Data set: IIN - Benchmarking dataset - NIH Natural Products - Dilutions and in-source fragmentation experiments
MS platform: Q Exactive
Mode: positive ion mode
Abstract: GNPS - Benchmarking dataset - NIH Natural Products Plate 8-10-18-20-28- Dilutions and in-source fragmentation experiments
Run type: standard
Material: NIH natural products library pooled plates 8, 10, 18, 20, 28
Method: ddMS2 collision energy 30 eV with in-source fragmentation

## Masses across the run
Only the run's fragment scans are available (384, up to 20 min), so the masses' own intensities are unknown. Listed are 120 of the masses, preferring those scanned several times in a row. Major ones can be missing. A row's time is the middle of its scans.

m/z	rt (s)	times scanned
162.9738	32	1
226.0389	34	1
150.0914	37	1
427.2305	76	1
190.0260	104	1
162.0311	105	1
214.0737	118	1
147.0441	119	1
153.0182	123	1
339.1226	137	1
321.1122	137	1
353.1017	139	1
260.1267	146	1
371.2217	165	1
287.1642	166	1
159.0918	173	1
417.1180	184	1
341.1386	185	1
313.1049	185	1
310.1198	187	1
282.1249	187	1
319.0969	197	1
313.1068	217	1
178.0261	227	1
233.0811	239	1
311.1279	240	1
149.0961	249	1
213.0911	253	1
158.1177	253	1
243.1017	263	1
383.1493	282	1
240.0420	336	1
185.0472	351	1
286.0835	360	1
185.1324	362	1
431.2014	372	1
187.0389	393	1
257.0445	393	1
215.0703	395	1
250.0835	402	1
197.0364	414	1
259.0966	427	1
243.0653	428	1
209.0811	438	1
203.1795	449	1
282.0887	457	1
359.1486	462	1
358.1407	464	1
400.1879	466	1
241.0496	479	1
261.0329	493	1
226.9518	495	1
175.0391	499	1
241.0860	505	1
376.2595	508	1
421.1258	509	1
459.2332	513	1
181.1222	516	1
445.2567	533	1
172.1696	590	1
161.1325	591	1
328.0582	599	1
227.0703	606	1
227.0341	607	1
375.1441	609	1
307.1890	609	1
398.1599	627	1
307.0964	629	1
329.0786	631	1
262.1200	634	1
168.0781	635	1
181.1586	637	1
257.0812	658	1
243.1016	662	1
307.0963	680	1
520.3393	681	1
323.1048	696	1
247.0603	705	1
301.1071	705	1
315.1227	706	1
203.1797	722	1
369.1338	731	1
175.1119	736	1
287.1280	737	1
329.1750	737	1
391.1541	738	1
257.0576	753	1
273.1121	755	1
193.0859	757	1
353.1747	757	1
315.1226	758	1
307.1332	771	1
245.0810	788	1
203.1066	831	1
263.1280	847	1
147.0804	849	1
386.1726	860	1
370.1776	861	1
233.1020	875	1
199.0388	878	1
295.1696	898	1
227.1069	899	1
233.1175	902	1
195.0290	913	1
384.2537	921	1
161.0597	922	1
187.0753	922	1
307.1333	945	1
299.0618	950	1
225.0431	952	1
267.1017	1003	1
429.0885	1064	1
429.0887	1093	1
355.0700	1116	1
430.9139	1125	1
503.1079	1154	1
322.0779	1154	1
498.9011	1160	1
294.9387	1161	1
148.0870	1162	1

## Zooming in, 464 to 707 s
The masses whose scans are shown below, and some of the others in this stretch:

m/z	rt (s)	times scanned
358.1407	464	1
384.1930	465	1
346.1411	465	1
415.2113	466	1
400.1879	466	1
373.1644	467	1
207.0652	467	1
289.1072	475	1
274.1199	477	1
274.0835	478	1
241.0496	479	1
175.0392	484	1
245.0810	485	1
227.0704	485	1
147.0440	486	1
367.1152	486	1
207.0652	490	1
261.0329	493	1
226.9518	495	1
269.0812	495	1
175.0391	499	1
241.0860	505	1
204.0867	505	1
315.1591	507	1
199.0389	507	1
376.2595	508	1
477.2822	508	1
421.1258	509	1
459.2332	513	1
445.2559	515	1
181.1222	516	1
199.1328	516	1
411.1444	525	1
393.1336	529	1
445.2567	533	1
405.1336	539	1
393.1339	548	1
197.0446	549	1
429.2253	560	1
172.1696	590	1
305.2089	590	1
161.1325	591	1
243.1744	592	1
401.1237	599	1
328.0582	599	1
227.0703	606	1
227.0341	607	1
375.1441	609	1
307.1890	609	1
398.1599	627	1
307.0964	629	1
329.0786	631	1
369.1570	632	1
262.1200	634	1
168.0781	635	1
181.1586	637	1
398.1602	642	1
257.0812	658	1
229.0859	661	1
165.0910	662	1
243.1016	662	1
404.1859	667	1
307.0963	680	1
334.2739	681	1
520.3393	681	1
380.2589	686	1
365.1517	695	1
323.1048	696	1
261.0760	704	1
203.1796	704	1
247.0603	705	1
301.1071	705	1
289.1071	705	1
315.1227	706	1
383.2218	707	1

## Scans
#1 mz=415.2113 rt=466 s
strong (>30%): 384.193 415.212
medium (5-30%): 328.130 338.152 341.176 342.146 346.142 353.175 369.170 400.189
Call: Putatively Schizandrin (C24H32O7, [M+H-H2O]+): COc1cc2c(c(OC)c1OC)-c1c(cc(OC)c(OC)c1OC)CC(C)(O)C(C)C2.
Peak formulas, by exact mass:
  m/z 328.130 C19H20O5+•
  m/z 338.152 C21H22O4+•
  m/z 342.146 C20H22O5+•
  m/z 346.142 C19H22O6+•
  m/z 353.175 C22H25O4+
  m/z 369.170 C22H25O5+
  m/z 384.193 C23H28O5+•
  m/z 400.189 C23H28O6+•
  m/z 415.212 precursor

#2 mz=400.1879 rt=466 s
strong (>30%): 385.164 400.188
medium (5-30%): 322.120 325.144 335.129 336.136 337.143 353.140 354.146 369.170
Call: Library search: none. No formula scored well. Mass differences fit C2H6O to 354.146.

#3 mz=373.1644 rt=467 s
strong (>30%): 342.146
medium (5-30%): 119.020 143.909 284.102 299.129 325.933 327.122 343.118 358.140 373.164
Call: Ion formula probably C21H25O6+. May be an in-source fragment.
Peak formulas, by exact mass:
  m/z 327.122 C19H19O5+
  m/z 342.146 C20H22O5+•
  m/z 343.118 C19H19O6+
  m/z 358.140 C20H22O6+•
  m/z 373.164 precursor

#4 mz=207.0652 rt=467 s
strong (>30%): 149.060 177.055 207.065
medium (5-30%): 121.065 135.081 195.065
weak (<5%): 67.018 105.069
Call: Composition C11H11O4+; not identified further.
Peak formulas, by exact mass:
  m/z 121.065 C8H9O+
  m/z 135.081 C9H11O+
  m/z 149.060 C9H9O2+
  m/z 177.055 C10H9O3+
  m/z 207.065 precursor

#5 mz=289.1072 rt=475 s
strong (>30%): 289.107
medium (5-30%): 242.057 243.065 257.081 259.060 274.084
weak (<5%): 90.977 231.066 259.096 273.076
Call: Level 2: 5,10-dimethoxy-2,2-dimethylpyrano[3,2-g]chromen-8-one | C16H16O5 | [M+H]+ | COc1c2c(c(OC)c3oc(=O)ccc13)OC(C)(C)C=C2.
Peak formulas, by exact mass:
  m/z 231.066 C13H11O4+
  m/z 242.057 C14H10O4+•
  m/z 243.065 C14H11O4+
  m/z 257.081 C15H13O4+
  m/z 259.060 C14H11O5+
  m/z 259.096 C15H15O4+
  m/z 273.076 C15H13O5+
  m/z 274.084 C15H14O5+•
  m/z 289.107 precursor

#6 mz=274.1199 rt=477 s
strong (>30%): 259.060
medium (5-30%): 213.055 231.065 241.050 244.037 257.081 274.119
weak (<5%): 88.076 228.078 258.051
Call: Composition C17H17NNaO+; not identified further. This ion alone may not settle the call.

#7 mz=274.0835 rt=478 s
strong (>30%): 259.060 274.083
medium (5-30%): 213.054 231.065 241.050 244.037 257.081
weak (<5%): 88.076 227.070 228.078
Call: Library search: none. Ranked ion formulas (unconfirmed): C11H17NO5P+ 0.19.

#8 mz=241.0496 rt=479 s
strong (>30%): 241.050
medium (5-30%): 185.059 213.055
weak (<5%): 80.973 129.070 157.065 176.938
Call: Composition C14H9O4+; not identified further.
Peak formulas, by exact mass:
  m/z 157.065 C11H9O+
  m/z 185.059 C12H9O2+
  m/z 213.055 C13H9O3+
  m/z 241.050 precursor

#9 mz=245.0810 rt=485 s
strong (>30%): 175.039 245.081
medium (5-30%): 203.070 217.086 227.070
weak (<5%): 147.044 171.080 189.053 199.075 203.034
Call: Likely formula C14H12O4 ([M+H]+, ion C14H13O4+).
Peak formulas, by exact mass:
  m/z 175.039 C10H7O3+
  m/z 199.075 C13H11O2+
  m/z 203.034 C11H7O4+
  m/z 203.070 C12H11O3+
  m/z 217.086 C13H13O3+
  m/z 227.070 C14H11O3+
  m/z 245.081 precursor

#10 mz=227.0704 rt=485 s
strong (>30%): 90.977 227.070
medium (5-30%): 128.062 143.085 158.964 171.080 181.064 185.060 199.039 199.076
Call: Appears at about the same time as scan 9, and the two masses fit one molecule, C14H12O4, as [M+H]+ there and [M+H-H2O]+ here. The ion is then C14H11O3+.

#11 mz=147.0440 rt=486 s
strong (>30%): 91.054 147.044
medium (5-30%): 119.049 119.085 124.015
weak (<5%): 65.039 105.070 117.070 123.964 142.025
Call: Composition C9H7O2+; not identified further.
Peak formulas, by exact mass:
  m/z 65.039 C5H5+
  m/z 91.054 C7H7+
  m/z 119.049 C8H7O+
  m/z 147.044 precursor

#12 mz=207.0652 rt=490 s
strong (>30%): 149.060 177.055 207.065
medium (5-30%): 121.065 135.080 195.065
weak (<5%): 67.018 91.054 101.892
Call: Composition C11H11O4+; not identified further.
Peak formulas, by exact mass:
  m/z 121.065 C8H9O+
  m/z 135.080 C9H11O+
  m/z 149.060 C9H9O2+
  m/z 177.055 C10H9O3+
  m/z 207.065 precursor

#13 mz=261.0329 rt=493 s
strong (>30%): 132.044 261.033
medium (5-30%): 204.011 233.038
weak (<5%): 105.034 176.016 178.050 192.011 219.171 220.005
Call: Composition C12H9N2O3S+; not identified further.
Peak formulas, by exact mass:
  m/z 105.034 C7H5O+
  m/z 132.044 C8H6NO+
  m/z 176.016 C9H6NOS+
  m/z 192.011 C9H6NO2S+
  m/z 204.011 C10H6NO2S+
  m/z 233.038 C11H9N2O2S+
  m/z 261.033 precursor

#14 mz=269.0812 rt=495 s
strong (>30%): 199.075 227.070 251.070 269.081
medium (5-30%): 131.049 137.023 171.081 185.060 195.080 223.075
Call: Composition C16H13O4+; not identified further.
Peak formulas, by exact mass:
  m/z 131.049 C9H7O+
  m/z 137.023 C7H5O3+
  m/z 171.081 C12H11O+
  m/z 185.060 C12H9O2+
  m/z 195.080 C14H11O+
  m/z 199.075 C13H11O2+
  m/z 223.075 C15H11O2+
  m/z 227.070 C14H11O3+
  m/z 251.070 C16H11O3+
  m/z 269.081 precursor

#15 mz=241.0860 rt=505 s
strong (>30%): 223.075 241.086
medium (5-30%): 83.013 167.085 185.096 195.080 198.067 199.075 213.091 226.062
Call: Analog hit: 8-hydroxy-3-(4-oxopentyl)-3,4-dihydroisochromen-1-one | CC(=O)CCCC1Cc2cccc(O)c2C(=O)O1 | [M+H-2H2O]+ | delta +27.9949 | +CO. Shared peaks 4, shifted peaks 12. That gives C15H13O3+. The link is tentative.
Peak formulas, by exact mass:
  m/z 83.013 C4H3O2+
  m/z 167.085 C13H11+
  m/z 185.096 C13H13O+
  m/z 195.080 C14H11O+
  m/z 198.067 C13H10O2+•
  m/z 199.075 C13H11O2+
  m/z 213.091 C14H13O2+
  m/z 223.075 C15H11O2+
  m/z 226.062 C14H10O3+•
  m/z 241.086 precursor

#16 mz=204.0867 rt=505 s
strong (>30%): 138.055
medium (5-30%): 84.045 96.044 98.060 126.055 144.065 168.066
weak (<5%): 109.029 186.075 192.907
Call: Neutral formula C8H15NO6 ([M+H-H2O]+); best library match N-acetylglucosamine, SMILES OC1OC(CO)C(O)C(O)C1N=C(C)O. Could also be N-Acetyl-D-Mannosamine (CC(O)=NC(C=O)C(O)C(O)C(O)CO).
Peak formulas, by exact mass:
  m/z 84.045 C4H6NO+
  m/z 96.044 C5H6NO+
  m/z 98.060 C5H8NO+
  m/z 109.029 C6H5O2+
  m/z 126.055 C6H8NO2+
  m/z 138.055 C7H8NO2+
  m/z 144.065 C6H10NO3+
  m/z 168.066 C8H10NO3+
  m/z 186.075 C8H12NO4+

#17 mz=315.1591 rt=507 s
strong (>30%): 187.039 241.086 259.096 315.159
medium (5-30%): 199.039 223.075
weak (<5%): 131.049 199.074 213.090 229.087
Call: Level 2: 2-(2-hydroxypropan-2-yl)-9-(3-methylbut-2-enyl)-2,3-dihydrofuro[3,2-g]chromen-7-one | C19H22O4 | [M+H]+ | CC(C)=CCc1c2c(cc3ccc(=O)oc13)CC(C(C)(C)O)O2.
Peak formulas, by exact mass:
  m/z 187.039 C11H7O3+
  m/z 199.039 C12H7O3+
  m/z 213.090 C14H13O2+
  m/z 229.087 C14H13O3+
  m/z 241.086 C15H13O3+
  m/z 259.096 C15H15O4+
  m/z 315.159 precursor

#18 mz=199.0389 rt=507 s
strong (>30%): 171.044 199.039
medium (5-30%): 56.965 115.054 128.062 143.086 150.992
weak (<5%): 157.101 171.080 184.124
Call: Ion formula probably C12H7O3+.
Peak formulas, by exact mass:
  m/z 115.054 C9H7+
  m/z 171.044 C11H7O2+
  m/z 199.039 precursor
Ranked candidates for C12H6O3 [M+H]+:
  Naphtho[1,2-b]furan-4,5-dione, O=C1C(=O)c2ccoc2-c2ccccc21: 0.07
  dibenzofuran-1,2-dione, O=C1C=Cc2oc3ccccc3c2C1=O: 0.06
  benzo[e][1]benzofuran-4,5-dione, O=C1C(=O)c2occc2-c2ccccc21: 0.05
  1,8-Naphthalic anhydride, O=C1OC(=O)c2cccc3cccc1c23: 0.04
  benzo[f][1]benzofuran-2,3-dione, O=C1Oc2cc3ccccc3cc2C1=O: 0.03
  something else: 0.75

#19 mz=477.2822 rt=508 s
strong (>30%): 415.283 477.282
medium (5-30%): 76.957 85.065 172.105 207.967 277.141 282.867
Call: Likely formula C25H42O7 ([M+Na]+, ion C25H42NaO7+).
Peak formulas, by exact mass:
  m/z 85.065 C5H9O+
  m/z 277.141 C14H22NaO4+
  m/z 415.283 C24H40NaO4+
  m/z 477.282 precursor
Ranked candidates for C25H42O7 [M+Na]+:
  CC=C(C)C(O)C(C)C=C(C)C(O)C(C)C=C(C)C(O)C(C)C=C(C)C(O)C(O)C(=O)O: 0.31
  GEX1Q4, COC(C(C)O)C(C)C1OC1(C)CC(C)C=CC=C(CO)C1OC(CC(=O)O)CCC1C: 0.05
  GEX1Q1, COC(C(C)O)C(C)C1OC1(C)CC(C)C=CC=C(C)C1OC(CC(=O)O)CC(O)C1C: 0.04
  something else: 0.60

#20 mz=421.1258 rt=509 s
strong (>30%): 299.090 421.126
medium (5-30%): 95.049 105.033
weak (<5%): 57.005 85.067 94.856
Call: Likely formula C22H22O7 ([M+Na]+, ion C22H22NaO7+).
Peak formulas, by exact mass:
  m/z 95.049 C6H7O+
  m/z 105.033 C7H5O+
  m/z 299.090 C15H16NaO5+
  m/z 421.126 precursor
Ranked candidates for C22H22O7 [M+Na]+:
  COC1C=C(COC(=O)c2ccccc2)C(O)C(OC(=O)c2ccccc2)C1O: 0.20
  COC1C=CC(OC(=O)c2ccccc2)C(O)C1(O)COC(=O)c1ccccc1: 0.05
  COC1C(OC(=O)c2ccccc2)C=CC(O)C1(O)COC(=O)c1ccccc1: 0.04
  something else: 0.71

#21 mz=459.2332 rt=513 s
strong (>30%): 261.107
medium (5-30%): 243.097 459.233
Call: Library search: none. Ranked ion formulas (unconfirmed): C21H35N2O9+ 0.14.

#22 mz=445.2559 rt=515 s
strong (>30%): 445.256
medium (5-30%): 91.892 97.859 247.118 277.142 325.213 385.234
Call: Composition C24H38NaO6+; not identified further.
Peak formulas, by exact mass:
  m/z 247.118 C11H19O6+
  m/z 325.213 C20H30NaO2+
  m/z 385.234 C22H34NaO4+
  m/z 445.256 precursor
Ranked candidates for C24H38O6 [M+Na]+:
  hirsutalin O, C=C1CC2OC(C3C(C(C)C)CCC(C)(OC(C)=O)C23)C(C)(O)CCC1OC(C)=O: 0.05
  C=C1CCCC(C)(OC(C)=O)C2OC(C1)C1C2C(C(C)C)C(O)CC1(C)OC(C)=O (in silico): 0.04
  CC(=O)OC1(C)CCCC(C)C2OC(C1=O)C1C2C(C(C)C)CCC1(C)OC(C)=O (in silico): 0.03
  something else: 0.88

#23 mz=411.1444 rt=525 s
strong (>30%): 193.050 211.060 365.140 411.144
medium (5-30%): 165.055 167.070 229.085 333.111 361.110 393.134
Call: [M+H]+ of C23H22O7; best candidate, uncertain: Tephrosin, COc1cc2c(cc1OC)C1(O)C(=O)c3ccc4c(c3OC1CO2)C=CC(C)(C)O4. Class: Isoflavonoids.
Peak formulas, by exact mass:
  m/z 165.055 C9H9O3+
  m/z 167.070 C9H11O3+
  m/z 193.050 C10H9O4+
  m/z 211.060 C10H11O5+
  m/z 229.085 C14H13O3+
  m/z 333.111 C21H17O4+
  m/z 393.134 C23H21O6+
  m/z 411.144 precursor
Ranked candidates for C23H22O7 [M+H]+:
  Tephrosin, COc1cc2c(cc1OC)C1(O)C(=O)c3ccc4c(c3OC1CO2)C=CC(C)(C)O4: 0.54
  [IIN-based: Match], C=C(C)C1Cc2c(ccc3c2OC2COc4cc(OC)c(OC)cc4C2(O)C3=O)O1: 0.19
  COc1cc2c(cc1OC)C1(O)C(=O)c3ccc4c(c3OC1CO2)C(C)(C)C=CO4: 0.10
  Sarcolobine, COc1cc2c(cc1OC)C1(O)C(=O)c3ccc4c(c3OC1CO2)C1C(O4)C1(C)C: 0.09
  something else: 0.08

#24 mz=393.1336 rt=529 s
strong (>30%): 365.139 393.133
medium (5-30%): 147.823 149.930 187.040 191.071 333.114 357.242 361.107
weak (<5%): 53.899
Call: [M+H-H2O]+ of C23H22O7; a weak lead is Sarcolobine, COc1cc2c(cc1OC)C1(O)C(=O)c3ccc4c(c3OC1CO2)C1C(O4)C1(C)C or something close to it.
Peak formulas, by exact mass:
  m/z 187.040 C11H7O3+
  m/z 191.071 C11H11O3+
  m/z 361.107 C22H17O5+
  m/z 365.139 C22H21O5+
  m/z 393.133 precursor

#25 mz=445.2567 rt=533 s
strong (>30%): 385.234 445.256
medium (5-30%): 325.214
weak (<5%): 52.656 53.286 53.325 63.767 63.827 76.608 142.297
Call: Likely formula C24H38O6 ([M+Na]+, ion C24H38NaO6+). Class: Prenol lipids.
Peak formulas, by exact mass:
  m/z 325.214 C20H30NaO2+
  m/z 385.234 C22H34NaO4+
  m/z 445.256 precursor

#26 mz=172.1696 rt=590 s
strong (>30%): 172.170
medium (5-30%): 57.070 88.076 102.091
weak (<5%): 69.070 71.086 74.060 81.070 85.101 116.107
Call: [M+H]+ of C10H21NO, probably Decanamide, CCCCCCCCCC(N)=O.
Peak formulas, by exact mass:
  m/z 57.070 C4H9+
  m/z 69.070 C5H9+
  m/z 71.086 C5H11+
  m/z 74.060 C3H8NO+
  m/z 81.070 C6H9+
  m/z 85.101 C6H13+
  m/z 88.076 C4H10NO+
  m/z 102.091 C5H12NO+
  m/z 116.107 C6H14NO+
  m/z 172.170 precursor
Ranked candidates for C10H21NO [M+H]+:
  Decanamide, CCCCCCCCCC(N)=O: 0.74
  something else: 0.26

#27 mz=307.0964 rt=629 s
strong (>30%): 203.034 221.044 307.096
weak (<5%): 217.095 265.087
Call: Ion formula probably C19H15O4+.
Peak formulas, by exact mass:
  m/z 203.034 C11H7O4+
  m/z 307.096 precursor
Ranked candidates for C19H14O4 [M+H]+:
  7-methoxy-8-[(E)-3-phenylprop-2-enoyl]chromen-2-one, COc1ccc2ccc(=O)oc2c1C(=O)C=Cc1ccccc1: 0.06
  Cc1cc(=O)oc2c(C(=O)C=Cc3ccccc3)c(O)ccc12: 0.05
  something else: 0.89

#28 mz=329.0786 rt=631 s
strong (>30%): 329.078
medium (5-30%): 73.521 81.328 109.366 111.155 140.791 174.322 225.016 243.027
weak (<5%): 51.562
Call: Ion formula probably C19H14NaO4+. This ion alone may not settle the call.

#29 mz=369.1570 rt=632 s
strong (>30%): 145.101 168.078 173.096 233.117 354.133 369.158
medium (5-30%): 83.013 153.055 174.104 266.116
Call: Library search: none. No formula scored well. By mass alone: 153.055 C8H9O3+, 145.101 C11H13+, 83.013 C4H3O2+.

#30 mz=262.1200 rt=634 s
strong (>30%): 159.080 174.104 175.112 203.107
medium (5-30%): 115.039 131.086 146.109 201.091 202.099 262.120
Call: Reads as calcium adduct ion (CaC9H22N2O4+).

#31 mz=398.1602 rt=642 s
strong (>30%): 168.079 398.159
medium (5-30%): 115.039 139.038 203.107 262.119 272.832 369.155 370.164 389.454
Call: [M+H]+ of C22H23NO6; best candidate, uncertain: COc1oc(C2CC(=CC(C)=Cc3ccc([N+](=O)[O-])cc3)CO2)c(C)c(=O)c1C.
Peak formulas, by exact mass:
  m/z 115.039 C5H7O3+
  m/z 139.038 C7H7O3+
  m/z 168.079 C9H12O3+•
  m/z 203.107 C13H15O2+
  m/z 370.164 C21H24NO5+
  m/z 398.159 precursor
Ranked candidates for C22H23NO6 [M+H]+:
  COc1oc(C2CC(=CC(C)=Cc3ccc([N+](=O)[O-])cc3)CO2)c(C)c(=O)c1C: 0.51
  Mycolutein, COc1oc(C2CCC(=CC(C)=Cc3ccc([N+](=O)[O-])cc3)O2)c(C)c(=O)c1C: 0.16
  something else: 0.33

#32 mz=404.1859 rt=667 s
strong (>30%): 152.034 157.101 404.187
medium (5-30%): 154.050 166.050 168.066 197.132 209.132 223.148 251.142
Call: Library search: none. Ranked ion formulas (unconfirmed): C22H27FNO5+ 0.09. By mass alone: 168.066 C8H10NO3+, 157.101 C12H13+, 154.050 C7H8NO3+.

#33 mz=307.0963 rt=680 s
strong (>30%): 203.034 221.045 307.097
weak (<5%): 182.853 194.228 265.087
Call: Ion formula probably C19H15O4+.
Peak formulas, by exact mass:
  m/z 203.034 C11H7O4+
  m/z 307.097 precursor
Ranked candidates for C19H14O4 [M+H]+:
  7-methoxy-8-[(E)-3-phenylprop-2-enoyl]chromen-2-one, COc1ccc2ccc(=O)oc2c1C(=O)C=Cc1ccccc1: 0.06
  Cc1cc(=O)oc2c(C(=O)C=Cc3ccccc3)c(O)ccc12: 0.05
  something else: 0.89

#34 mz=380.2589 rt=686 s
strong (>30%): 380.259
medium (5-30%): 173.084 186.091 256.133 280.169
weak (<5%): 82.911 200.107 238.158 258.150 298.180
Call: Ion formula probably C25H34NO2+.
Peak formulas, by exact mass:
  m/z 173.084 C11H11NO+•
  m/z 186.091 C12H12NO+
  m/z 200.107 C13H14NO+
  m/z 238.158 C17H20N+
  m/z 256.133 C16H18NO2+
  m/z 280.169 C19H22NO+
  m/z 298.180 C19H24NO2+
  m/z 380.259 precursor

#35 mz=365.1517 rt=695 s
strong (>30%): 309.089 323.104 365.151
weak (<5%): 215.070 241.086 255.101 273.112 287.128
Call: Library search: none. Ranked ion formulas (unconfirmed): C19H26O5P+ 0.17. Mass differences fit C3H6 to 323.104, C4H8 to 309.089.

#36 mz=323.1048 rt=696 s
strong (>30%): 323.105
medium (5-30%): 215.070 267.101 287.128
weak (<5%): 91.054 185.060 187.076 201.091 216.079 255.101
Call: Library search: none. No formula scored well. Mass differences fit HCl to 287.128. By mass alone: 91.054 C7H7+.

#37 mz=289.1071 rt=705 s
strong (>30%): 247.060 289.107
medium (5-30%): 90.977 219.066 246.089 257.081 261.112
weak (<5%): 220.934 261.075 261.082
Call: Ion formula probably C16H17O5+.
Peak formulas, by exact mass:
  m/z 246.089 C14H14O4+•
  m/z 247.060 C13H11O5+
  m/z 257.081 C15H13O4+
  m/z 261.075 C14H13O5+
  m/z 261.112 C15H17O4+
  m/z 289.107 precursor

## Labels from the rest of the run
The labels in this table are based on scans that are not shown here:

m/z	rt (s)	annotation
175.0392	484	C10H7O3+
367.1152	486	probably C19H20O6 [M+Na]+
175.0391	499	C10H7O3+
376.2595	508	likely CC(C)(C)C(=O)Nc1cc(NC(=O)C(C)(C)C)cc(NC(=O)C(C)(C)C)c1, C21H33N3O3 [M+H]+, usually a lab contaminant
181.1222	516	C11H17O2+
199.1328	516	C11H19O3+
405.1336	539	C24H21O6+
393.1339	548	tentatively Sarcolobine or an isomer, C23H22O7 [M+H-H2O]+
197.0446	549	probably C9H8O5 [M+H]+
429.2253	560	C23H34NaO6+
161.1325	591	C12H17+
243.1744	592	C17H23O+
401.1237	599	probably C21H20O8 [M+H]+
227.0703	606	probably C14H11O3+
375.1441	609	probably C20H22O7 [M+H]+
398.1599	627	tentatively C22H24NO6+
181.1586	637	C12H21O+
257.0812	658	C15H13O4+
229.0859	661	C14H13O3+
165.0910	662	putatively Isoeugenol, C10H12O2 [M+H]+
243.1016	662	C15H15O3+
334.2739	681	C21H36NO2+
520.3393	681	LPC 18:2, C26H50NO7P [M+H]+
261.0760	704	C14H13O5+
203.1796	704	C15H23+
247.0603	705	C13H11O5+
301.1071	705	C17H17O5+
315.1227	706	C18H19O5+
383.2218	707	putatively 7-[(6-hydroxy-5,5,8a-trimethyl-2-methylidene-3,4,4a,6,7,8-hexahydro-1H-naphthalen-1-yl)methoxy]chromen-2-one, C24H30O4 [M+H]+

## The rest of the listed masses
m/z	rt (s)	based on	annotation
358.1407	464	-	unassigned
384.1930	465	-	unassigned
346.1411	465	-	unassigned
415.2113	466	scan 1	putatively Schizandrin, C24H32O7 [M+H-H2O]+
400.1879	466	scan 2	unassigned
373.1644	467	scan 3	tentatively C21H25O6+
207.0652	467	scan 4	C11H11O4+
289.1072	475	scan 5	putatively 5,10-dimethoxy-2,2-dimethylpyrano[3,2-g]chromen-8-one, C16H16O5 [M+H]+
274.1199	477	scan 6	probably C17H17NNaO+
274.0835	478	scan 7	unassigned
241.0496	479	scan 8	C14H9O4+
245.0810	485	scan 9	probably C14H12O4 [M+H]+
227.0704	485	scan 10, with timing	probably [M+H-H2O]+ of the molecule that gives 245.0810 (C14H12O4)
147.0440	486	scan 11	C9H7O2+
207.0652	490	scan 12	C11H11O4+
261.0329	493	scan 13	C12H9N2O3S+
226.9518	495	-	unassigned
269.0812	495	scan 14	C16H13O4+
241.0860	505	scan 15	C15H13O3+
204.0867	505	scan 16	putatively N-acetylglucosamine or an isomer, C8H15NO6 [M+H-H2O]+
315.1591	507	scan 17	putatively 2-(2-hydroxypropan-2-yl)-9-(3-methylbut-2-enyl)-2,3-dihydrofuro[3,2-g]chromen-7-one, C19H22O4 [M+H]+
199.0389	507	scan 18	tentatively C12H7O3+
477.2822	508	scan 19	probably C25H42O7 [M+Na]+
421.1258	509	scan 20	probably C22H22O7 [M+Na]+
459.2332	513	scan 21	unassigned
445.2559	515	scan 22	C24H38NaO6+
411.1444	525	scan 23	tentatively Tephrosin, C23H22O7 [M+H]+
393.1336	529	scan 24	tentatively Sarcolobine or an isomer, C23H22O7 [M+H-H2O]+
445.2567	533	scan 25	probably C24H38O6 [M+Na]+
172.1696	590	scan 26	likely Decanamide, C10H21NO [M+H]+
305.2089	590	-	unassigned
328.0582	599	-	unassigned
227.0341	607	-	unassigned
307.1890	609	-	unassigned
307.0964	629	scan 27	tentatively C19H15O4+
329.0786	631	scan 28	tentatively C19H14NaO4+
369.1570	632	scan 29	unassigned
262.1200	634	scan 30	probably a calcium adduct ion
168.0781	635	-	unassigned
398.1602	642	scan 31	tentatively COc1oc(C2CC(=CC(C)=Cc3ccc([N+](=O)[O-])cc3)CO2)c(C)c(=O)c1C, C22H23NO6 [M+H]+
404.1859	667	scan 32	unassigned
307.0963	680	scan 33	tentatively C19H15O4+
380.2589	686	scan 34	tentatively C25H34NO2+
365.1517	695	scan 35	unassigned
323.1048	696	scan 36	unassigned
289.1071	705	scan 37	tentatively C16H17O5+

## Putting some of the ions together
- At 485 s, 2 masses probably come from one molecule, C14H12O4: 245.0810 [M+H]+ and 227.0704 [M+H-H2O]+.